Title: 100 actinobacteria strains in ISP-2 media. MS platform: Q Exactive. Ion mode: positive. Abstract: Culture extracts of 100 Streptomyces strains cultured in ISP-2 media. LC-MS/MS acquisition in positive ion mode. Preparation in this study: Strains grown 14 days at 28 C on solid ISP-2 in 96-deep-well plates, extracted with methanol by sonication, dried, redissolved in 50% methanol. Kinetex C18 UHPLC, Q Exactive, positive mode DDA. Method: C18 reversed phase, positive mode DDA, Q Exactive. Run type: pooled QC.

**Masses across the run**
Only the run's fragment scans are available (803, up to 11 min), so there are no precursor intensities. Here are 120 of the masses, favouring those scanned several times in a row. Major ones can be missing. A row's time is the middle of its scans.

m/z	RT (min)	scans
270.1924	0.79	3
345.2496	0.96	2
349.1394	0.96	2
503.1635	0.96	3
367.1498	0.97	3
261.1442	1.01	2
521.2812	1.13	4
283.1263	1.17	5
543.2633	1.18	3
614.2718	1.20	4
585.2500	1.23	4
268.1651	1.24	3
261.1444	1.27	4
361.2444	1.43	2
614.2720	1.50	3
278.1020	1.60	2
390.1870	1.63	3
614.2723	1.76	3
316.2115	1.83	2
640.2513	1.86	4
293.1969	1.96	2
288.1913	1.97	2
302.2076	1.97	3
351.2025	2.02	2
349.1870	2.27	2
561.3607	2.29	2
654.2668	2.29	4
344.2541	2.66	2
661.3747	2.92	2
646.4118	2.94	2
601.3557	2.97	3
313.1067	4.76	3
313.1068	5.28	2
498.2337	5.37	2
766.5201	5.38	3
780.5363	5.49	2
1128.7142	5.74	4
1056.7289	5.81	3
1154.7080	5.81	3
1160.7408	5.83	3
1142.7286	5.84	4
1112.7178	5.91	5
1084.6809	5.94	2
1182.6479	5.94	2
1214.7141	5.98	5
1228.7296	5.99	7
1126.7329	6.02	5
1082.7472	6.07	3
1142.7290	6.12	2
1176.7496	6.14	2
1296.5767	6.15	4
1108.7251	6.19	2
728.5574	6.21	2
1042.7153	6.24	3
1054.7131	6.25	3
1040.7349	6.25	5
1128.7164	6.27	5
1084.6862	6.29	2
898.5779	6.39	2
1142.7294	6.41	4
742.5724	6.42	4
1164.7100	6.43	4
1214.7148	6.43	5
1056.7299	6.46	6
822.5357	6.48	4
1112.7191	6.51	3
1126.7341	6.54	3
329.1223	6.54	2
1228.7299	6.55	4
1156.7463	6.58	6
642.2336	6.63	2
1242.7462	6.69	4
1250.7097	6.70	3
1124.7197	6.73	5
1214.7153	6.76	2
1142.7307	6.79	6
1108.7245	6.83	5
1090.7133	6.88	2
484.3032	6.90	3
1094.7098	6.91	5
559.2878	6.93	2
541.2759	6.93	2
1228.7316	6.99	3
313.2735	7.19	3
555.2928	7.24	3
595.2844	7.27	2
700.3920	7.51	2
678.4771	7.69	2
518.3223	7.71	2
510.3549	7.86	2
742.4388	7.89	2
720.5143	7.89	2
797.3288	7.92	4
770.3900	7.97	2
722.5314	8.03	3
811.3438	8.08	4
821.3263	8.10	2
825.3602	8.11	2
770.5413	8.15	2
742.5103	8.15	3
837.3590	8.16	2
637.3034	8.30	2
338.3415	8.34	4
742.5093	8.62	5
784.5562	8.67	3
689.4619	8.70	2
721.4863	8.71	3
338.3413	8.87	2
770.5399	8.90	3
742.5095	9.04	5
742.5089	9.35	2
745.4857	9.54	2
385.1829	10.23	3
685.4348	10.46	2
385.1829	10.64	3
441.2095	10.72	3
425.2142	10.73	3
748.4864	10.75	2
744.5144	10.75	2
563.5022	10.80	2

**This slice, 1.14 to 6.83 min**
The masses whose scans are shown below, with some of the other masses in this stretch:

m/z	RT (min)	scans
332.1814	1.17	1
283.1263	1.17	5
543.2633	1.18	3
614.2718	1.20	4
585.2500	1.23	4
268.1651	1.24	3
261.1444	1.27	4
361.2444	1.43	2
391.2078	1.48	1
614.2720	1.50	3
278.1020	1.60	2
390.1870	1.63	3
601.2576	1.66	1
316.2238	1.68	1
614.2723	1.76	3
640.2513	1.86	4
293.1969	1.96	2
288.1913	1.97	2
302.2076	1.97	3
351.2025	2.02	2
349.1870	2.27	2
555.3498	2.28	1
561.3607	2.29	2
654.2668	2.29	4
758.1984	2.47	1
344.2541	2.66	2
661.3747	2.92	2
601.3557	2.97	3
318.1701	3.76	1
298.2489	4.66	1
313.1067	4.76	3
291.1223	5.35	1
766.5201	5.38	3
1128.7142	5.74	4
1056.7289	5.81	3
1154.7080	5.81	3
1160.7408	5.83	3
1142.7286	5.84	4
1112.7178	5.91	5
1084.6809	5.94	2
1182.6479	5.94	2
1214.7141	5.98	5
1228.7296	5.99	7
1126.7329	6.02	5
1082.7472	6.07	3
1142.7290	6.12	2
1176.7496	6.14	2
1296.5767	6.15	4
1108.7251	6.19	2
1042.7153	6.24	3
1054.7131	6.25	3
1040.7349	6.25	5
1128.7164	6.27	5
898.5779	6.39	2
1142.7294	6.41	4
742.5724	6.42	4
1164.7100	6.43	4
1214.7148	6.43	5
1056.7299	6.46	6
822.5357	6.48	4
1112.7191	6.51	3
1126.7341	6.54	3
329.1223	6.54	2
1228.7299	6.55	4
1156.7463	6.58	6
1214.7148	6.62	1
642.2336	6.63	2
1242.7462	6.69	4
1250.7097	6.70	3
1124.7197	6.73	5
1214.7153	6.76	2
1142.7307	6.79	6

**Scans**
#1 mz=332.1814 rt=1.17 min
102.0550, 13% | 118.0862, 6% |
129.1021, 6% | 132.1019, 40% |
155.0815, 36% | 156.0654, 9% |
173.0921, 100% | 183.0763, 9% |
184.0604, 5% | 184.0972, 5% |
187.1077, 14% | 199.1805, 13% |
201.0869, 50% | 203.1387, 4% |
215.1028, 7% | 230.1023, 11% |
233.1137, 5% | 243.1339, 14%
Likely formula C14H25N3O6 ([M+H]+, ion C14H26N3O6+). (p = 1.00).
Peaks: 243.1339 C11H19N2O4+ loss of C3H7NO2; 233.1137 C9H17N2O5+ loss of C5H9NO; 230.1023 C10H16NO5+ loss of C4H10N2O; 215.1028 C9H15N2O4+ loss of C5H11NO2; 203.1387 C9H19N2O3+ loss of C5H7NO3; 201.0869 C8H13N2O4+ loss of C6H13NO2; 199.1805 C11H23N2O+ loss of C3H3NO5; 187.1077 C8H15N2O3+ loss of C6H11NO3; 184.0972 C9H14NO3+ loss of C5H12N2O3; 184.0604 C8H10NO4+ loss of C6H16N2O2; 183.0763 C8H11N2O3+ loss of C6H15NO3; 173.0921 C7H13N2O3+ loss of C7H13NO3; 156.0654 C7H10NO3+ loss of C7H16N2O3; 155.0815 C7H11N2O2+ loss of C7H15NO4; 132.1019 C6H14NO2+; 129.1021 C6H13N2O+; 118.0862 C5H12NO2+; 102.0550 C4H8NO2+

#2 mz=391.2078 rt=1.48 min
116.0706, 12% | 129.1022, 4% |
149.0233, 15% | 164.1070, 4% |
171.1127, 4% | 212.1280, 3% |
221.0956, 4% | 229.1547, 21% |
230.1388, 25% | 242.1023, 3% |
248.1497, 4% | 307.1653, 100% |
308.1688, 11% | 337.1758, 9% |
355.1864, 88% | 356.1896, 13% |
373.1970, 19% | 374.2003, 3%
Tentative composition C17H31N2O8+. (p = 0.76).
Peaks: 373.1970 C17H29N2O7+ loss of H2O; 355.1864 C17H27N2O6+ loss of 2 H2O; 337.1758 C17H25N2O5+ loss of 3 H2O; 307.1653 C16H23N2O4+; 230.1388 C11H20NO4+ loss of C6H11NO4; 229.1547 C11H21N2O3+ loss of C6H10O5; 149.0233 C8H5O3+; 129.1022 C6H13N2O+; 116.0706 C5H10NO2+

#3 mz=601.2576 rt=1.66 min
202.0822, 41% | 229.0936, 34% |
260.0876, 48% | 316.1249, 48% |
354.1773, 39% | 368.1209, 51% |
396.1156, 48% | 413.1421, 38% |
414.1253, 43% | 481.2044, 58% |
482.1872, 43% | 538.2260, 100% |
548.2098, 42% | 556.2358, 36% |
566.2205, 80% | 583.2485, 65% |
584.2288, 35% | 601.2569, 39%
Likely formula C23H36N8O11 ([M+H]+, ion C23H37N8O11+). (p = 0.93).
Peaks: 601.2569 C23H37N8O11+ (precursor); 583.2485 C23H35N8O10+ loss of H2O; 566.2205 C23H32N7O10+ loss of H2O + NH3; 556.2358 C22H34N7O10+ loss of CH3NO; 548.2098 C23H30N7O9+ loss of 2 H2O + NH3; 538.2260 C22H32N7O9+ loss of CH5NO2; 482.1872 C20H28N5O9+ loss of C3H9N3O2; 481.2044 C20H29N6O8+ loss of C3H8N2O3; 414.1253 C15H20N5O9+ loss of C8H17N3O2; 413.1421 C15H21N6O8+ loss of C8H16N2O3; 396.1156 C15H18N5O8+; 368.1209 C14H18N5O7+; 354.1773 C15H24N5O5+; 260.0876 C9H14N3O6+; 202.0822 C7H12N3O4+

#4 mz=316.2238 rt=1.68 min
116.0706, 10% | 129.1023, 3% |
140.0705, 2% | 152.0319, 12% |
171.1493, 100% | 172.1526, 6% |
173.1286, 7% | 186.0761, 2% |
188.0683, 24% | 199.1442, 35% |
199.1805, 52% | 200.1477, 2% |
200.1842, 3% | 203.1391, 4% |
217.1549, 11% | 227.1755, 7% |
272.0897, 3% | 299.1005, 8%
Likely formula C15H29N3O4 ([M+H]+, ion C15H30N3O4+). This scan alone may not settle the call. (p = 0.85).
Peaks: 227.1755 C12H23N2O2+ loss of C3H7NO2; 217.1549 C10H21N2O3+ loss of C5H9NO; 203.1391 C9H19N2O3+ loss of C6H11NO; 199.1805 C11H23N2O+ loss of C4H7NO3; 199.1442 C10H19N2O2+ loss of C5H11NO2; 173.1286 C8H17N2O2+ loss of C7H13NO2; 171.1493 C9H19N2O+ loss of C6H11NO3; 116.0706 C5H10NO2+

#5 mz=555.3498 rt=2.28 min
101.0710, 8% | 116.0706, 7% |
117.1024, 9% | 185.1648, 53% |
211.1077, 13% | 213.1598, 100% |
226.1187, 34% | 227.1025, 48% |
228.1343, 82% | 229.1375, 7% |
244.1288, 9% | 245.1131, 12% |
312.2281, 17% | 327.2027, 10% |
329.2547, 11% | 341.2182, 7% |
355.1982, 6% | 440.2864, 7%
Likely formula C26H46N6O7 ([M+H]+, ion C26H47N6O7+). (p = 1.00).
Peaks: 440.2864 C21H38N5O5+ loss of C5H9NO2; 355.1982 C16H27N4O5+; 341.2182 C16H29N4O4+; 329.2547 C16H33N4O3+; 327.2027 C15H27N4O4+; 312.2281 C16H30N3O3+; 245.1131 C10H17N2O5+; 244.1288 C10H18N3O4+; 228.1343 C10H18N3O3+; 227.1025 C10H15N2O4+; 226.1187 C10H16N3O3+; 213.1598 C11H21N2O2+; 211.1077 C10H15N2O3+; 185.1648 C10H21N2O+; 117.1024 C5H13N2O+; 116.0706 C5H10NO2+; 101.0710 C4H9N2O+

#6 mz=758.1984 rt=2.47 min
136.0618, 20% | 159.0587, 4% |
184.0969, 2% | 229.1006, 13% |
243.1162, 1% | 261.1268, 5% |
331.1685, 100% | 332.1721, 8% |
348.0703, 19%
Ion formula C25H42N7O14P2S+; adduct and structure open. (p = 0.94).
Peaks: 159.0587 C6H11N2OS+; 136.0618 C5H6N5+

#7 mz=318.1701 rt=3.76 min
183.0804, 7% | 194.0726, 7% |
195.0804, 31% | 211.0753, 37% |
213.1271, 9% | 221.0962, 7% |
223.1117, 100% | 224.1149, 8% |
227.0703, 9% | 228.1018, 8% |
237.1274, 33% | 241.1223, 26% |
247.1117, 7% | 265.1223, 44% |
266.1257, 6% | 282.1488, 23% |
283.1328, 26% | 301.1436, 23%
Tentative composition C18H24NO4+. (p = 0.82).
Peaks: 301.1436 C18H21O4+ loss of NH3; 283.1328 C18H19O3+ loss of H2O + NH3; 282.1488 C18H20NO2+ loss of 2 H2O; 265.1223 C18H17O2+ loss of 2 H2O + NH3; 247.1117 C18H15O+; 241.1223 C16H17O2+ loss of C2H7NO2; 237.1274 C17H17O+; 228.1018 C14H14NO2+ loss of C4H10O2; 223.1117 C16H15O+; 221.0962 C16H13O+; 213.1271 C15H17O+ loss of C3H7NO3; 183.0804 C13H11O+ loss of C5H13NO3

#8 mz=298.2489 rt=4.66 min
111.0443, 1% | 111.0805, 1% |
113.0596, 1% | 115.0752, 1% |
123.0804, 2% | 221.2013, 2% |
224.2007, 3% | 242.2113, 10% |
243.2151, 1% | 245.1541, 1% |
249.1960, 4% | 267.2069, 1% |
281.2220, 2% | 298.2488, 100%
Likely formula C16H31N3O2 ([M+H]+, ion C16H32N3O2+). (p = 0.71).
Peaks: 298.2488 C16H32N3O2+ (precursor); 281.2220 C16H29N2O2+ loss of NH3; 267.2069 C15H27N2O2+ loss of CH5N; 249.1960 C15H25N2O+; 242.2113 C14H28NO2+ loss of C2H4N2; 224.2007 C14H26NO+ loss of C2H6N2O; 221.2013 C14H25N2+ loss of C2H7NO2; 123.0804 C8H11O+ loss of C8H21N3O; 115.0752 C6H11O2+ loss of C10H21N3; 113.0596 C6H9O2+ loss of C10H23N3; 111.0805 C7H11O+ loss of C9H21N3O; 111.0443 C6H7O2+ loss of C10H25N3

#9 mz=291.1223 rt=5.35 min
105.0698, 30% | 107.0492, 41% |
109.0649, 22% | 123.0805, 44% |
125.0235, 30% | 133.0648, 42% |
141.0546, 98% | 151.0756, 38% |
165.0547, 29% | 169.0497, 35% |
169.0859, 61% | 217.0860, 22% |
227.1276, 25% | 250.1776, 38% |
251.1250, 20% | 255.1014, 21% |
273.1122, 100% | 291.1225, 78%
Ion formula C16H19O5+; adduct and structure open. (p = 0.97).
Peaks: 291.1225 C16H19O5+ (precursor); 273.1122 C16H17O4+ loss of H2O; 255.1014 C16H15O3+ loss of 2 H2O; 217.0860 C13H13O3+ loss of C3H6O2; 169.0859 C9H13O3+ loss of C7H6O2; 169.0497 C8H9O4+ loss of C8H10O; 165.0547 C9H9O3+ loss of C7H10O2; 151.0756 C9H11O2+ loss of C7H8O3; 141.0546 C7H9O3+ loss of C9H10O2; 133.0648 C9H9O+ loss of C7H10O4; 125.0235 C6H5O3+ loss of C10H14O2; 123.0805 C8H11O+ loss of C8H8O4; 109.0649 C7H9O+ loss of C9H10O4; 107.0492 C7H7O+ loss of C9H12O4; 105.0698 C8H9+ loss of C8H10O5

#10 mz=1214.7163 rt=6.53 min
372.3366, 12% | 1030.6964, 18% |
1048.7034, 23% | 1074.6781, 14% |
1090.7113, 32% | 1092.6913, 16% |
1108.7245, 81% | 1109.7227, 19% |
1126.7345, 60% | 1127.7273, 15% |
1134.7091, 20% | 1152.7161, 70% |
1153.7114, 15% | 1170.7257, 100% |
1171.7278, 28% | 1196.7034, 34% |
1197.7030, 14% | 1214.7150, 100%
Tentatively Malonylniphimycin, CNC(=N)NCCCC=CCCCC(C)CC(C)C1OC(=O)C(C)C(O)C=CC(C)C(O)CC(O)C(C)C(O)CCC(C)C(O)CC2(O)OC(CC(OC(=O)CC(=O)O)CC(O)CC(O)CC(O)C=CC=CC1C)CC(OC(=O)CC(=O)O)C2O or a related isomer (C61H103N3O21, [M+H]+). (p = 0.52).
Peaks: 1214.7150 C61H104N3O21+ (precursor); 1196.7034 C61H102N3O20+ loss of H2O; 1170.7257 C60H104N3O19+ loss of CO2; 1152.7161 C60H102N3O18+ loss of CH2O3; 1126.7345 C59H104N3O17+ loss of C2O4; 1109.7227 C60H103NO17+•; 1108.7245 C59H102N3O16+ loss of C2H2O5; 1048.7034 C57H98N3O14+ loss of C4H6O7; 372.3366 C24H42N3+
Ranked candidates for C61H103N3O21 [M+H]+: Malonylniphimycin, CNC(=N)NCCCC=CCCCC(C)CC(C)C1OC(=O)C(C)C(O)C=CC(C)C(O)CC(O)C(C)C(O)CCC(C)C(O)CC2(O)OC(CC(OC(=O)CC(=O)O)CC(O)CC(O)CC(O)C=CC=CC1C)CC(OC(=O)CC(=O)O)C2O, p=18%; something else, p=82%

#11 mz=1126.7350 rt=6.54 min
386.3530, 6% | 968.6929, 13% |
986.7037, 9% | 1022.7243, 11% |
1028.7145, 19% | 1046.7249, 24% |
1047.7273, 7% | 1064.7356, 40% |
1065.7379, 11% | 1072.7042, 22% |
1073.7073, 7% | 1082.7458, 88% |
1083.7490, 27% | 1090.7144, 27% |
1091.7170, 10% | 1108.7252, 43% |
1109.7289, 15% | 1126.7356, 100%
Neutral losses: H2O to 1108.7252, 2 H2O to 1090.7144, CO2 to 1082.7458, 3 H2O to 1072.7042.

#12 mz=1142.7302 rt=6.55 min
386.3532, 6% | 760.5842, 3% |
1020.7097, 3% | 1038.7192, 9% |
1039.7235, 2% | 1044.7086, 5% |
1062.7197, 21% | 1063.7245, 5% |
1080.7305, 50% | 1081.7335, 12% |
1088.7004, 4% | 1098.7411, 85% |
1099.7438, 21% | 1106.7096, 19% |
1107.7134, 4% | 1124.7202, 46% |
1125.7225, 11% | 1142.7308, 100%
Tentatively Niphimycin, CNC(=N)NCCCC=CCCCC(C)CC(C)C1OC(=O)C(C)C(O)C=CC(C)C(O)CC(O)C(C)C(O)CCC(C)C(O)CC2(O)OC(CC(OC(=O)CC(=O)O)CC(O)CC(O)C(C)C(O)C=CC=CC1C)CC(O)C2O or a related isomer (C59H103N3O18, [M+H]+). (p = 0.52).
Peaks: 1142.7308 C59H104N3O18+ (precursor); 1124.7202 C59H102N3O17+ loss of H2O; 1106.7096 C59H100N3O16+ loss of 2 H2O; 1098.7411 C58H104N3O16+ loss of CO2; 1088.7004 C59H98N3O15+ loss of 3 H2O; 1080.7305 C58H102N3O15+ loss of CH2O3; 1062.7197 C58H100N3O14+ loss of CH4O4; 1044.7086 C58H98N3O13+; 1038.7192 C56H100N3O14+ loss of C3H4O4; 760.5842 C44H78N3O7+; 386.3532 C25H44N3+
Ranked candidates for C59H103N3O18 [M+H]+: Niphimycin, CNC(=N)NCCCC=CCCCC(C)CC(C)C1OC(=O)C(C)C(O)C=CC(C)C(O)CC(O)C(C)C(O)CCC(C)C(O)CC2(O)OC(CC(OC(=O)CC(=O)O)CC(O)CC(O)C(C)C(O)C=CC=CC1C)CC(O)C2O, p=25%; Scopafungin, CC(CCCC=CCCCN(C)C(=N)N)CC(C)C1OC(=O)C(C)C(O)C=CC(C)C(O)C(C)C(O)C(C)C(O)CCCC(O)CC2(O)OC(CC(OC(=O)CC(=O)O)CC(O)CC(O)C(C)C(O)C=CC=CC1C)CC(O)C2O, p=21%; niphimycin C, CN=C(N)NCCCC=CCCCC(C)CC(C)C1OC(=O)C(C)C(O)C=CC(C)C(O)CC(O)C(C)C(O)CCC(C)C(O)CC2(O)OC(CC(O)CC(OC(=O)CC(=O)O)CC(O)C(C)C(O)C=CC=CC1C)CC(O)C2O, p=11%; something else, p=43%

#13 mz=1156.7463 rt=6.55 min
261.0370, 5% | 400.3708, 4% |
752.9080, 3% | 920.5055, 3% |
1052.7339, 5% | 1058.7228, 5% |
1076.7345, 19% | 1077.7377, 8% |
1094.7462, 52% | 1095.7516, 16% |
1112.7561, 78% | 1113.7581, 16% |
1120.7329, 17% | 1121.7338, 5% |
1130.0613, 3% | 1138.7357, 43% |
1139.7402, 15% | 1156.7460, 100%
Likely formula C60H105N3O18 ([M+H]+, ion C60H106N3O18+). (p = 0.96).
Peaks: 1156.7460 C60H106N3O18+ (precursor); 1138.7357 C60H104N3O17+ loss of H2O; 1112.7561 C59H106N3O16+ loss of CO2; 1094.7462 C59H104N3O15+ loss of CH2O3; 1076.7345 C59H102N3O14+ loss of CH4O4; 1052.7339 C57H102N3O14+ loss of C3H4O4
Ranked candidates for C60H105N3O18 [M+H]+: 17-O-methylniphimycin, CN=C(N)NCCCC=CCCCC(C)CC(C)C1OC(=O)C(C)C(O)C=CC(C)C(O)CC(O)C(C)C(O)CCC(C)C(O)CC2(OC)OC(CC(OC(=O)CC(=O)O)CC(O)CC(O)C(C)C(O)C=CC=CC1C)CC(O)C2O, p=19%; N'-Methylniphimycin, CN=C(NC)NCCCC=CCCCC(C)CC(C)C1OC(=O)C(C)C(O)C=CC(C)C(O)CC(O)C(C)C(O)CCC(C)C(O)CC2(O)OC(CC(OC(=O)CC(=O)O)CC(O)CC(O)C(C)C(O)C=CC=CC1C)CC(O)C2O, p=16%; something else, p=65%

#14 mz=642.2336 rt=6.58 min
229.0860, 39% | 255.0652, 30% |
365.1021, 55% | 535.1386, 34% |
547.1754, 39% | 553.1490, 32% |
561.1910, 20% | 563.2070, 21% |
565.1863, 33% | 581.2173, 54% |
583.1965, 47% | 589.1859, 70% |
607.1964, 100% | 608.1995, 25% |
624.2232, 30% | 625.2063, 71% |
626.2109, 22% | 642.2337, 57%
Neutral losses: NH3 to 625.2063, H2O to 624.2232, H2O + NH3 to 607.1964. Candidate ion formulas, none certain: C36H36NO10+ 0.88. Assuming C36H36NO10+: assigned ions: 625.2063 C36H33O10+, 624.2232 C36H34NO9+, 607.1964 C36H31O9+, 589.1859 C36H29O8+, 583.1965 C34H31O9+, 581.2173 C35H33O8+, 565.1863 C34H29O8+, 563.2070 C35H31O7+, 561.1910 C35H29O7+, 553.1490 C32H25O9+, 547.1754 C34H27O7+, 365.1021 C21H17O6+, 255.0652 C15H11O4+, 229.0860 C14H13O3+.

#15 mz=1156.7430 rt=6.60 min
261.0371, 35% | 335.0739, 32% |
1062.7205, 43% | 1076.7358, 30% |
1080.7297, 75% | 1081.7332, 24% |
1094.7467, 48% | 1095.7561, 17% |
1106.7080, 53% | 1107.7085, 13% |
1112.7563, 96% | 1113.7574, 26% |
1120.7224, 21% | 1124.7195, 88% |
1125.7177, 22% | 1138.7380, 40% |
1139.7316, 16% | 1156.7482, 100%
Tentative composition C60H106N3O18+. (p = 0.65).
Peaks: 1156.7482 C60H106N3O18+ (precursor); 1138.7380 C60H104N3O17+ loss of H2O; 1124.7195 C59H102N3O17+ loss of CH4O; 1120.7224 C60H102N3O16+ loss of 2 H2O; 1112.7563 C59H106N3O16+ loss of CO2; 1106.7080 C59H100N3O16+; 1095.7561 C59H105N3O15+•; 1094.7467 C59H104N3O15+ loss of CH2O3; 1080.7297 C58H102N3O15+ loss of C2H4O3; 1076.7358 C59H102N3O14+ loss of CH4O4; 1062.7205 C58H100N3O14+ loss of C2H6O4; 261.0371 C11H7N3O5+•

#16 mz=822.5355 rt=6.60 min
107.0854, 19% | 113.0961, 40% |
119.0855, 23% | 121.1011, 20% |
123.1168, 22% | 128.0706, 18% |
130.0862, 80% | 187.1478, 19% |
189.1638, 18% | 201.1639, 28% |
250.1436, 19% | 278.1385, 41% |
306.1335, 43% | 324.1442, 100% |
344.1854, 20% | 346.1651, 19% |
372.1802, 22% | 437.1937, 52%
Tentative composition C45H76NO12+. (p = 0.54).
Peaks: 372.1802 C21H26NO5+; 346.1651 C19H24NO5+; 344.1854 C20H26NO4+; 324.1442 C16H22NO6+; 306.1335 C16H20NO5+; 278.1385 C15H20NO4+; 250.1436 C14H20NO3+; 201.1639 C15H21+; 189.1638 C14H21+; 187.1478 C14H19+; 130.0862 C6H12NO2+; 128.0706 C6H10NO2+; 123.1168 C9H15+; 121.1011 C9H13+; 119.0855 C9H11+; 113.0961 C7H13O+; 107.0854 C8H11+
Ranked candidates for C45H75NO12 [M+H]+: Meridamycin, CCC1=CCC(C(C)=CC(C)C(C)O)OC(=O)C2CCCCN2C(=O)C(=O)C2(O)OC(CCC2C)CC(O)C(C)C(O)CC(O)CC(O)C(C)=CC(C)CC(C)C1O, p=15%; something else, p=85%

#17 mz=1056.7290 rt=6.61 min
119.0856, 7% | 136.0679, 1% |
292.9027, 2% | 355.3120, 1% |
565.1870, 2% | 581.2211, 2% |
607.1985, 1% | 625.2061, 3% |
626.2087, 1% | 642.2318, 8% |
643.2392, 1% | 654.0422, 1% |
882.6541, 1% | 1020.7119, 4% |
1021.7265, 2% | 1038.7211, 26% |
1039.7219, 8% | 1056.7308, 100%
Tentative composition C56H102N3O15+. (p = 0.64).
Peaks: 1056.7308 C56H102N3O15+ (precursor); 1038.7211 C56H100N3O14+ loss of H2O; 1020.7119 C56H98N3O13+ loss of 2 H2O; 355.3120 C24H39N2+; 119.0856 C9H11+
Ranked candidates for C56H101N3O15 [M+H]+: Amycin B, CNC(=N)NCCCC=CCCCC(C)CC(C)C1OC(=O)C(C)C(O)C=CC(C)C(O)CC(O)C(C)C(O)CCC(C)C(O)CC2(O)OC(CC(O)CC(O)CC(O)C(C)C(O)C=CC=CC1C)CC(O)C2O, p=37%; something else, p=63%

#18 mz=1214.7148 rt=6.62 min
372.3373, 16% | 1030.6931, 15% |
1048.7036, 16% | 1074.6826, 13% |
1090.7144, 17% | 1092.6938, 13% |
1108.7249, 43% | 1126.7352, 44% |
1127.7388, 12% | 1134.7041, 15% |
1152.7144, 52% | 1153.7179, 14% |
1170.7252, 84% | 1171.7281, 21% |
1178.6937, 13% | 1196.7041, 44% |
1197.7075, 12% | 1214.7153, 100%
Tentatively Malonylniphimycin, CNC(=N)NCCCC=CCCCC(C)CC(C)C1OC(=O)C(C)C(O)C=CC(C)C(O)CC(O)C(C)C(O)CCC(C)C(O)CC2(O)OC(CC(OC(=O)CC(=O)O)CC(O)CC(O)CC(O)C=CC=CC1C)CC(OC(=O)CC(=O)O)C2O or a related isomer (C61H103N3O21, [M+H]+). (p = 0.52). Likely class: Carboxylic acids and derivatives.
Peaks: 1214.7153 C61H104N3O21+ (precursor); 1196.7041 C61H102N3O20+ loss of H2O; 1178.6937 C61H100N3O19+ loss of 2 H2O; 1170.7252 C60H104N3O19+ loss of CO2; 1152.7144 C60H102N3O18+ loss of CH2O3; 1134.7041 C60H100N3O17+ loss of CH4O4; 1126.7352 C59H104N3O17+ loss of C2O4; 1108.7249 C59H102N3O16+ loss of C2H2O5; 1092.6938 C58H98N3O16+ loss of C3H6O5; 1090.7144 C59H100N3O15+ loss of C2H4O6; 1074.6826 C58H96N3O15+ loss of C3H8O6; 1048.7036 C57H98N3O14+ loss of C4H6O7; 1030.6931 C57H96N3O13+ loss of C4H8O8; 372.3373 C24H42N3+
Ranked candidates for C61H103N3O21 [M+H]+: Malonylniphimycin, CNC(=N)NCCCC=CCCCC(C)CC(C)C1OC(=O)C(C)C(O)C=CC(C)C(O)CC(O)C(C)C(O)CCC(C)C(O)CC2(O)OC(CC(OC(=O)CC(=O)O)CC(O)CC(O)CC(O)C=CC=CC1C)CC(OC(=O)CC(=O)O)C2O, p=18%; something else, p=82%

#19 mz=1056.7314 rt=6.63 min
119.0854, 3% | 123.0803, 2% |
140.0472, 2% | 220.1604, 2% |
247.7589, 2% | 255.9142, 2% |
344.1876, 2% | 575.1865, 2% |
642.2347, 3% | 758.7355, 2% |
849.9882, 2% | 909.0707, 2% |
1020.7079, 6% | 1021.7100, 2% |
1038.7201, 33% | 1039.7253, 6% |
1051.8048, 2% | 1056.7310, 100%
Likely formula C56H101N3O15 ([M+H]+, ion C56H102N3O15+). (p = 0.72).
Peaks: 1056.7310 C56H102N3O15+ (precursor); 1038.7201 C56H100N3O14+ loss of H2O; 1020.7079 C56H98N3O13+ loss of 2 H2O; 758.7355 C45H96N3O5+; 123.0803 C8H11O+; 119.0854 C9H11+
Ranked candidates for C56H101N3O15 [M+H]+: Amycin B, CNC(=N)NCCCC=CCCCC(C)CC(C)C1OC(=O)C(C)C(O)C=CC(C)C(O)CC(O)C(C)C(O)CCC(C)C(O)CC2(O)OC(CC(O)CC(O)CC(O)C(C)C(O)C=CC=CC1C)CC(O)C2O, p=17%; CN=C(N)NCCCC=CCCCC(C)CC(C)C1OC(=O)C(C)C(O)C=CC(C)C(O)C(C)C(O)C(C)C(O)CCCC(O)CC2(O)OC(CC(O)CC(O)CC(O)C(C)C(O)C=CC=CC1C)CC(O)C2O, p=4%; something else, p=79%

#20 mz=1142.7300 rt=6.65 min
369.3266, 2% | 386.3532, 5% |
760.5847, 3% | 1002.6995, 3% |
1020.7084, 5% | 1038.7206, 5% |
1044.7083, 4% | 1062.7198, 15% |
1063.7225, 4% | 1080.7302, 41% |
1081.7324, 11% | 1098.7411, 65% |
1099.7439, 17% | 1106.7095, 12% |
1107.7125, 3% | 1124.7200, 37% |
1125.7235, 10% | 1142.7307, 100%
Tentatively Niphimycin, CNC(=N)NCCCC=CCCCC(C)CC(C)C1OC(=O)C(C)C(O)C=CC(C)C(O)CC(O)C(C)C(O)CCC(C)C(O)CC2(O)OC(CC(OC(=O)CC(=O)O)CC(O)CC(O)C(C)C(O)C=CC=CC1C)CC(O)C2O or a related isomer (C59H103N3O18, [M+H]+). (p = 0.52).
Peaks: 1142.7307 C59H104N3O18+ (precursor); 1124.7200 C59H102N3O17+ loss of H2O; 1106.7095 C59H100N3O16+ loss of 2 H2O; 1098.7411 C58H104N3O16+ loss of CO2; 1080.7302 C58H102N3O15+ loss of CH2O3; 1062.7198 C58H100N3O14+ loss of CH4O4; 1044.7083 C58H98N3O13+; 1038.7206 C56H100N3O14+ loss of C3H4O4; 1020.7084 C56H98N3O13+ loss of C3H6O5; 1002.6995 C56H96N3O12+ loss of C3H8O6; 760.5847 C44H78N3O7+; 386.3532 C25H44N3+
Ranked candidates for C59H103N3O18 [M+H]+: Niphimycin, CNC(=N)NCCCC=CCCCC(C)CC(C)C1OC(=O)C(C)C(O)C=CC(C)C(O)CC(O)C(C)C(O)CCC(C)C(O)CC2(O)OC(CC(OC(=O)CC(=O)O)CC(O)CC(O)C(C)C(O)C=CC=CC1C)CC(O)C2O, p=25%; Scopafungin, CC(CCCC=CCCCN(C)C(=N)N)CC(C)C1OC(=O)C(C)C(O)C=CC(C)C(O)C(C)C(O)C(C)C(O)CCCC(O)CC2(O)OC(CC(OC(=O)CC(=O)O)CC(O)CC(O)C(C)C(O)C=CC=CC1C)CC(O)C2O, p=21%; niphimycin C, CN=C(N)NCCCC=CCCCC(C)CC(C)C1OC(=O)C(C)C(O)C=CC(C)C(O)CC(O)C(C)C(O)CCC(C)C(O)CC2(O)OC(CC(O)CC(OC(=O)CC(=O)O)CC(O)C(C)C(O)C=CC=CC1C)CC(O)C2O, p=11%; something else, p=43%

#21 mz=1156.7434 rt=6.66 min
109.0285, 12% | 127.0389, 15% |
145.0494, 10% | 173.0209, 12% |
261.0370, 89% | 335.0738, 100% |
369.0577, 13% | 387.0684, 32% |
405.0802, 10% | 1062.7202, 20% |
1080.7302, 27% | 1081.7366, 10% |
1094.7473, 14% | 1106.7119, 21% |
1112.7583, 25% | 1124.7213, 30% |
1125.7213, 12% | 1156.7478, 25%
Likely formula C60H105N3O18 ([M+H]+, ion C60H106N3O18+). (p = 0.74).
Peaks: 1156.7478 C60H106N3O18+ (precursor); 1124.7213 C59H102N3O17+ loss of CH4O; 1112.7583 C59H106N3O16+ loss of CO2; 1106.7119 C59H100N3O16+; 1094.7473 C59H104N3O15+ loss of CH2O3; 1080.7302 C58H102N3O15+ loss of C2H4O3; 1062.7202 C58H100N3O14+ loss of C2H6O4; 405.0802 C17H15N3O9+•; 261.0370 C11H7N3O5+•; 145.0494 C6H9O4+; 127.0389 C6H7O3+; 109.0285 C6H5O2+

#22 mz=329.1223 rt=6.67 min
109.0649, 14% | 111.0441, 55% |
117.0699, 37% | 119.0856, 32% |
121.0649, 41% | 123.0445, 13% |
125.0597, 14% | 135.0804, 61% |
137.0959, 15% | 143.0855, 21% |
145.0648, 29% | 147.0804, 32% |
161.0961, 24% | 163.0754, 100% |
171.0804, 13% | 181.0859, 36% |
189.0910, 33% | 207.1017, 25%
Likely formula C15H20O8 ([M+H]+, ion C15H21O8+). (p = 0.89).
Peaks: 207.1017 C12H15O3+ loss of C3H6O5; 189.0910 C12H13O2+ loss of C3H8O6; 181.0859 C10H13O3+ loss of C5H8O5; 171.0804 C12H11O+; 163.0754 C10H11O2+ loss of C5H10O6; 161.0961 C11H13O+ loss of C4H8O7; 147.0804 C10H11O+ loss of C5H10O7; 145.0648 C10H9O+ loss of C5H12O7; 143.0855 C11H11+ loss of C4H10O8; 137.0959 C9H13O+ loss of C6H8O7; 135.0804 C9H11O+ loss of C6H10O7; 125.0597 C7H9O2+; 123.0445 C7H7O2+; 121.0649 C8H9O+; 119.0856 C9H11+; 117.0699 C9H9+; 111.0441 C6H7O2+; 109.0649 C7H9O+

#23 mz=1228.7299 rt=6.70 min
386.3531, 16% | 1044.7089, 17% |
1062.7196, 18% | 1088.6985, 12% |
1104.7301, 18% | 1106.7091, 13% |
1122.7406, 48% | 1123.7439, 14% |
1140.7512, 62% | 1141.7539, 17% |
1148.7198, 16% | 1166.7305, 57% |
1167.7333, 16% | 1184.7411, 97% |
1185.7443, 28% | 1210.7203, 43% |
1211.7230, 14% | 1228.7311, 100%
Likely formula C62H105N3O21 ([M+H]+, ion C62H106N3O21+). (p = 0.90).
Peaks: 1228.7311 C62H106N3O21+ (precursor); 1210.7203 C62H104N3O20+ loss of H2O; 1184.7411 C61H106N3O19+ loss of CO2; 1166.7305 C61H104N3O18+ loss of CH2O3; 1148.7198 C61H102N3O17+ loss of CH4O4; 1140.7512 C60H106N3O17+ loss of C2O4; 1122.7406 C60H104N3O16+ loss of C2H2O5; 1106.7091 C59H100N3O16+ loss of C3H6O5; 1104.7301 C60H102N3O15+ loss of C2H4O6; 1088.6985 C59H98N3O15+ loss of C3H8O6; 1062.7196 C58H100N3O14+ loss of C4H6O7; 1044.7089 C58H98N3O13+ loss of C4H8O8; 386.3531 C25H44N3+
Ranked candidates for C62H105N3O21 [M+H]+: 19-O-malonylniphimycin, CNC(=N)NCCCC=CCCCC(C)CC(C)C1OC(=O)C(C)C(O)C=CC(C)C(O)CC(O)C(C)C(O)CCC(C)C(O)CC2(O)OC(CC(OC(=O)CC(=O)O)CC(O)CC(O)C(C)C(O)C=CC=CC1C)CC(OC(=O)CC(=O)O)C2O, p=16%; Niphimycin D, CN=C(N)NCCCC=CCCCC(C)CC(C)C1OC(=O)C(C)C(O)C=CC(C)C(O)CC(O)C(C)C(O)CCC(C)C(O)CC2(O)OC(CC(O)CC(OC(=O)CC(=O)O)CC(O)C(C)C(O)C=CC=CC1C)CC(OC(=O)CC(=O)O)C2O, p=9%; Niphimycin E, CNC(=N)NCCCC=CCCCC(C)CC(C)C1OC(=O)C(C)C(O)C=CC(C)C(O)CC(O)C(C)C(O)CCC(C)C(OC(=O)CC(=O)O)CC2(O)OC(CC(OC(=O)CC(=O)O)CC(O)CC(O)C(C)C(O)C=CC=CC1C)CC(O)C2O, p=4%; CNC(=N)NCCCC=CCCCC(C)CC(C)C1OC(=O)C(C)C(O)C=CC(C)C(O)CC(O)C(C)C(O)CCC(C)C(O)CC2(O)OC(CC(OC(=O)CC(=O)O)CC(O)CC(O)C(C)C(O)C=CC=CC1C)CC(O)C2OC(=O)CC(=O)O, p=3%; something else, p=68%

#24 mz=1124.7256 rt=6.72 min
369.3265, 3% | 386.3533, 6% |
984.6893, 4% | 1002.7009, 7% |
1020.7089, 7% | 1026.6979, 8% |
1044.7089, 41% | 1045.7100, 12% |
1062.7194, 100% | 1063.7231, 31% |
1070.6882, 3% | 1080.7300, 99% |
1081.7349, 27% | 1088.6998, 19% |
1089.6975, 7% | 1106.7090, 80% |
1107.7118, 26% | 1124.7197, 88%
Elutes with scan 20, and the two masses fit one molecule, C59H103N3O18, as [M+H]+ there and [M+H-H2O]+ here. The ion is then C59H102N3O17+.
Peaks: 1124.7197 C59H102N3O17+ (precursor); 1106.7090 C59H100N3O16+ loss of H2O; 1088.6998 C59H98N3O15+ loss of 2 H2O; 1080.7300 C58H102N3O15+ loss of CO2; 1062.7194 C58H100N3O14+ loss of CH2O3; 1044.7089 C58H98N3O13+ loss of CH4O4; 1026.6979 C58H96N3O12+; 1020.7089 C56H98N3O13+ loss of C3H4O4; 1002.7009 C56H96N3O12+ loss of C3H6O5; 386.3533 C25H44N3+

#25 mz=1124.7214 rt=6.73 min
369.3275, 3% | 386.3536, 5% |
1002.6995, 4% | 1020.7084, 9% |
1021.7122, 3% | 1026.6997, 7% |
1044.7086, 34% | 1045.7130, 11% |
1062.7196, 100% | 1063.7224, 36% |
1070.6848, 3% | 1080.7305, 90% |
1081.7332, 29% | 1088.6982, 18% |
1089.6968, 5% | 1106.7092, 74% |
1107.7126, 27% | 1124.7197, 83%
Appears at about the same time as scan 20, and the two masses fit one molecule, C59H103N3O18, as [M+H]+ there and [M+H-H2O]+ here. So this ion is probably C59H102N3O17+.
Peaks: 1124.7197 C59H102N3O17+ (precursor); 1106.7092 C59H100N3O16+ loss of H2O; 1088.6982 C59H98N3O15+ loss of 2 H2O; 1080.7305 C58H102N3O15+ loss of CO2; 1062.7196 C58H100N3O14+ loss of CH2O3; 1044.7086 C58H98N3O13+ loss of CH4O4; 1026.6997 C58H96N3O12+; 1020.7084 C56H98N3O13+ loss of C3H4O4; 1002.6995 C56H96N3O12+ loss of C3H6O5; 386.3536 C25H44N3+

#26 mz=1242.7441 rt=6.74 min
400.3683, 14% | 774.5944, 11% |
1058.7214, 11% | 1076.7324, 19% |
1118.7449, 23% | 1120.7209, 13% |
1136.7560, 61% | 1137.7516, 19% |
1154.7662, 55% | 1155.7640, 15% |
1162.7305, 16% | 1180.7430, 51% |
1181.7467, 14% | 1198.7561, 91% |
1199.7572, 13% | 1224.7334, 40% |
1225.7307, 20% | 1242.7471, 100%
Neutral losses: H2O to 1224.7334, CO2 to 1198.7561.

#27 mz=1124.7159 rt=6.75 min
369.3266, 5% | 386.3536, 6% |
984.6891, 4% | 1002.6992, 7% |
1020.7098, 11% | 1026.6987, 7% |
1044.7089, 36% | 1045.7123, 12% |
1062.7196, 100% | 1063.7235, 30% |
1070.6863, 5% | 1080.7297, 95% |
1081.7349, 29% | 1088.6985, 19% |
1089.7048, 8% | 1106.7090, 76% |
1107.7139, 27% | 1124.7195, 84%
Elutes with scan 20, and the two masses fit one molecule, C59H103N3O18, as [M+H]+ there and [M+H-H2O]+ here. The ion is then C59H102N3O17+.
Peaks: 1124.7195 C59H102N3O17+ (precursor); 1106.7090 C59H100N3O16+ loss of H2O; 1088.6985 C59H98N3O15+ loss of 2 H2O; 1080.7297 C58H102N3O15+ loss of CO2; 1062.7196 C58H100N3O14+ loss of CH2O3; 1044.7089 C58H98N3O13+ loss of CH4O4; 1026.6987 C58H96N3O12+; 1020.7098 C56H98N3O13+ loss of C3H4O4; 1002.6992 C56H96N3O12+ loss of C3H6O5; 984.6891 C56H94N3O11+ loss of C3H8O6; 386.3536 C25H44N3+; 369.3266 C25H41N2+

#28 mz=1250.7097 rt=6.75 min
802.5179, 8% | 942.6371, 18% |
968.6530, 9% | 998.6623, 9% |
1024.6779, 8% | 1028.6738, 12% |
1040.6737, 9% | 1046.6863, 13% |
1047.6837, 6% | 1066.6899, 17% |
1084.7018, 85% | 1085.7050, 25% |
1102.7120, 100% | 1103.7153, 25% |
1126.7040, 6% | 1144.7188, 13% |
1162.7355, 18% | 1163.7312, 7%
Tentative composition C62H105N3NaO21+. (p = 0.63).
Peaks: 1126.7040 C61H101NNaO16+ loss of CH4N2O5

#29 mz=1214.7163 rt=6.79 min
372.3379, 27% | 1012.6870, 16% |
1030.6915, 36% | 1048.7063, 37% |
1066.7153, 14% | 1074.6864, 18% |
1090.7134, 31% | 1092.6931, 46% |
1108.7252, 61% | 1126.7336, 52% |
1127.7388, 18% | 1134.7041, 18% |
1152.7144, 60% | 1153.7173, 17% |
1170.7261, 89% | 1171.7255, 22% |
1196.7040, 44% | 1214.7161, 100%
Tentatively Malonylniphimycin, CNC(=N)NCCCC=CCCCC(C)CC(C)C1OC(=O)C(C)C(O)C=CC(C)C(O)CC(O)C(C)C(O)CCC(C)C(O)CC2(O)OC(CC(OC(=O)CC(=O)O)CC(O)CC(O)CC(O)C=CC=CC1C)CC(OC(=O)CC(=O)O)C2O or a related isomer (C61H103N3O21, [M+H]+). (p = 0.52). Likely class: Carboxylic acids and derivatives.
Peaks: 1214.7161 C61H104N3O21+ (precursor); 1196.7040 C61H102N3O20+ loss of H2O; 1170.7261 C60H104N3O19+ loss of CO2; 1152.7144 C60H102N3O18+ loss of CH2O3; 1134.7041 C60H100N3O17+ loss of CH4O4; 1126.7336 C59H104N3O17+ loss of C2O4; 1108.7252 C59H102N3O16+ loss of C2H2O5; 1092.6931 C58H98N3O16+ loss of C3H6O5; 1090.7134 C59H100N3O15+ loss of C2H4O6; 1066.7153 C57H100N3O15+ loss of C4H4O6; 1048.7063 C57H98N3O14+ loss of C4H6O7; 1012.6870 C50H98N3O17+; 372.3379 C24H42N3+
Ranked candidates for C61H103N3O21 [M+H]+: Malonylniphimycin, CNC(=N)NCCCC=CCCCC(C)CC(C)C1OC(=O)C(C)C(O)C=CC(C)C(O)CC(O)C(C)C(O)CCC(C)C(O)CC2(O)OC(CC(OC(=O)CC(=O)O)CC(O)CC(O)CC(O)C=CC=CC1C)CC(OC(=O)CC(=O)O)C2O, p=18%; something else, p=82%

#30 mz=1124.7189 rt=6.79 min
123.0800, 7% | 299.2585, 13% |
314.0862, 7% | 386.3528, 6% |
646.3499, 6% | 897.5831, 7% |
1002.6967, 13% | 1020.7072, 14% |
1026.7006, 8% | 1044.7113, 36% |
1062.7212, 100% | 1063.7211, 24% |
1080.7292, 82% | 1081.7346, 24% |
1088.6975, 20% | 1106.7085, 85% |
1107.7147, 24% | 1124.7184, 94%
Elutes with scan 20, and the two masses fit one molecule, C59H103N3O18, as [M+H]+ there and [M+H-H2O]+ here. So this ion is probably C59H102N3O17+.
Peaks: 1124.7184 C59H102N3O17+ (precursor); 1106.7085 C59H100N3O16+ loss of H2O; 1088.6975 C59H98N3O15+ loss of 2 H2O; 1080.7292 C58H102N3O15+ loss of CO2; 1062.7212 C58H100N3O14+ loss of CH2O3; 1044.7113 C58H98N3O13+ loss of CH4O4; 1026.7006 C58H96N3O12+; 1002.6967 C56H96N3O12+ loss of C3H6O5; 386.3528 C25H44N3+; 314.0862 C13H16NO8+; 299.2585 C18H35O3+; 123.0800 C8H11O+

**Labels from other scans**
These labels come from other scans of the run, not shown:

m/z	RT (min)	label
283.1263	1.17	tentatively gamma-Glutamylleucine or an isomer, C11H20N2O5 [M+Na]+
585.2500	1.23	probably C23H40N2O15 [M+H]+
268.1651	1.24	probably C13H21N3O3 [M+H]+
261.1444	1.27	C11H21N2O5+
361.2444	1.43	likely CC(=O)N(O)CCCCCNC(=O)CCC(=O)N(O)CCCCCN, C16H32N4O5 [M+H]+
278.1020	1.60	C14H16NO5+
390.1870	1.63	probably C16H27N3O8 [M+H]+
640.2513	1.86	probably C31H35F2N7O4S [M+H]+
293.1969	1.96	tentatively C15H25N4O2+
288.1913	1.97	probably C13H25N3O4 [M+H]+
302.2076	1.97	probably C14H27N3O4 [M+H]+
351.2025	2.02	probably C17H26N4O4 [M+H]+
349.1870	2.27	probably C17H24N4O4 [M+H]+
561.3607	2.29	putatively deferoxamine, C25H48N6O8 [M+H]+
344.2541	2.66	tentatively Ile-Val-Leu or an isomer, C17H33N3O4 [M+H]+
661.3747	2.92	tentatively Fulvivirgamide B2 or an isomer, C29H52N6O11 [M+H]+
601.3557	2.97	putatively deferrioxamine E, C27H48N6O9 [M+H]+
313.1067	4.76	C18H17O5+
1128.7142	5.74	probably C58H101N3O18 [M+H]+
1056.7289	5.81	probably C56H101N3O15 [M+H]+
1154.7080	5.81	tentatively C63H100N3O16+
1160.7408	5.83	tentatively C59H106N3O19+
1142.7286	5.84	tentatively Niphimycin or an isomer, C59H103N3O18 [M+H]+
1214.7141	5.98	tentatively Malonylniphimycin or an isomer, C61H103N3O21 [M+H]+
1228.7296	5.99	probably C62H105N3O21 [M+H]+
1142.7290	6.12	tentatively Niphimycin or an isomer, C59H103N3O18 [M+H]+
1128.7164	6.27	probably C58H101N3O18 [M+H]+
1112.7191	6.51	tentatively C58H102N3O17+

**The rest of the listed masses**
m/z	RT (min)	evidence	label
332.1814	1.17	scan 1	probably C14H25N3O6 [M+H]+
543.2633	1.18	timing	probably [2M+Na]+ of the molecule that gives 283.1263 (tentatively gamma-Glutamylleucine or an isomer)
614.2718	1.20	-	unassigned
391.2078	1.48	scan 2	tentatively C17H31N2O8+
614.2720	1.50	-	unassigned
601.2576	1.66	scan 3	probably C23H36N8O11 [M+H]+
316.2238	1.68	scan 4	probably C15H29N3O4 [M+H]+
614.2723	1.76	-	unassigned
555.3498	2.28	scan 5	probably C26H46N6O7 [M+H]+
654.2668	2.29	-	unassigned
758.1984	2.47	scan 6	C25H42N7O14P2S+
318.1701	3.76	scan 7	tentatively C18H24NO4+
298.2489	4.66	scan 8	probably C16H31N3O2 [M+H]+
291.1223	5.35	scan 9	C16H19O5+
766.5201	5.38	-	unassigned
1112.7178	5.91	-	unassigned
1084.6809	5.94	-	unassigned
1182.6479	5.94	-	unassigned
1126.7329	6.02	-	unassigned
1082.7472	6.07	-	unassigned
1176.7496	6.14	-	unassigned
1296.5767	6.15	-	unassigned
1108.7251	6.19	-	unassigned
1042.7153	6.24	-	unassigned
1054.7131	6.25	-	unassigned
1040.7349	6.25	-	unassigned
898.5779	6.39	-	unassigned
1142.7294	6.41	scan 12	tentatively Niphimycin or an isomer, C59H103N3O18 [M+H]+
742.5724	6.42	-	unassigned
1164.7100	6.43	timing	probably [M+Na]+ of the molecule that gives 1142.7294 (tentatively Niphimycin or an isomer)
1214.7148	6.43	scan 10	tentatively Malonylniphimycin or an isomer, C61H103N3O21 [M+H]+
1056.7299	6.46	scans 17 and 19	probably C56H101N3O15 [M+H]+
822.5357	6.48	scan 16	tentatively C45H76NO12+
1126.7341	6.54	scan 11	unassigned
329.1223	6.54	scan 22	probably C15H20O8 [M+H]+
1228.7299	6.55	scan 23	probably C62H105N3O21 [M+H]+
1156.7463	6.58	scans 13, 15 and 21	probably C60H105N3O18 [M+H]+
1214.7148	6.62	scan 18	tentatively Malonylniphimycin or an isomer, C61H103N3O21 [M+H]+
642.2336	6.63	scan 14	unassigned
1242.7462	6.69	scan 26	unassigned
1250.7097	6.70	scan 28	tentatively C62H105N3NaO21+
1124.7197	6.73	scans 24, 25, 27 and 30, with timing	probably [M+H-H2O]+ of the molecule that gives 1142.7307 (tentatively Niphimycin or an isomer)
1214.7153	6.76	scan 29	tentatively Malonylniphimycin or an isomer, C61H103N3O21 [M+H]+
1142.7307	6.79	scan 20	tentatively Niphimycin or an isomer, C59H103N3O18 [M+H]+

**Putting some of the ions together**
- At 1.17 min, 2 masses probably come from one molecule, tentatively gamma-Glutamylleucine or an isomer (C11H20N2O5): 283.1263 [M+Na]+ and 543.2633 [2M+Na]+.
- At 6.41 min, 2 masses probably come from one molecule, tentatively Niphimycin or an isomer (C59H103N3O18): 1142.7294 [M+H]+ and 1164.7100 [M+Na]+.
- At 6.79 min, 2 masses probably come from one molecule, tentatively Niphimycin or an isomer (C59H103N3O18): 1142.7307 [M+H]+ and 1124.7197 [M+H-H2O]+.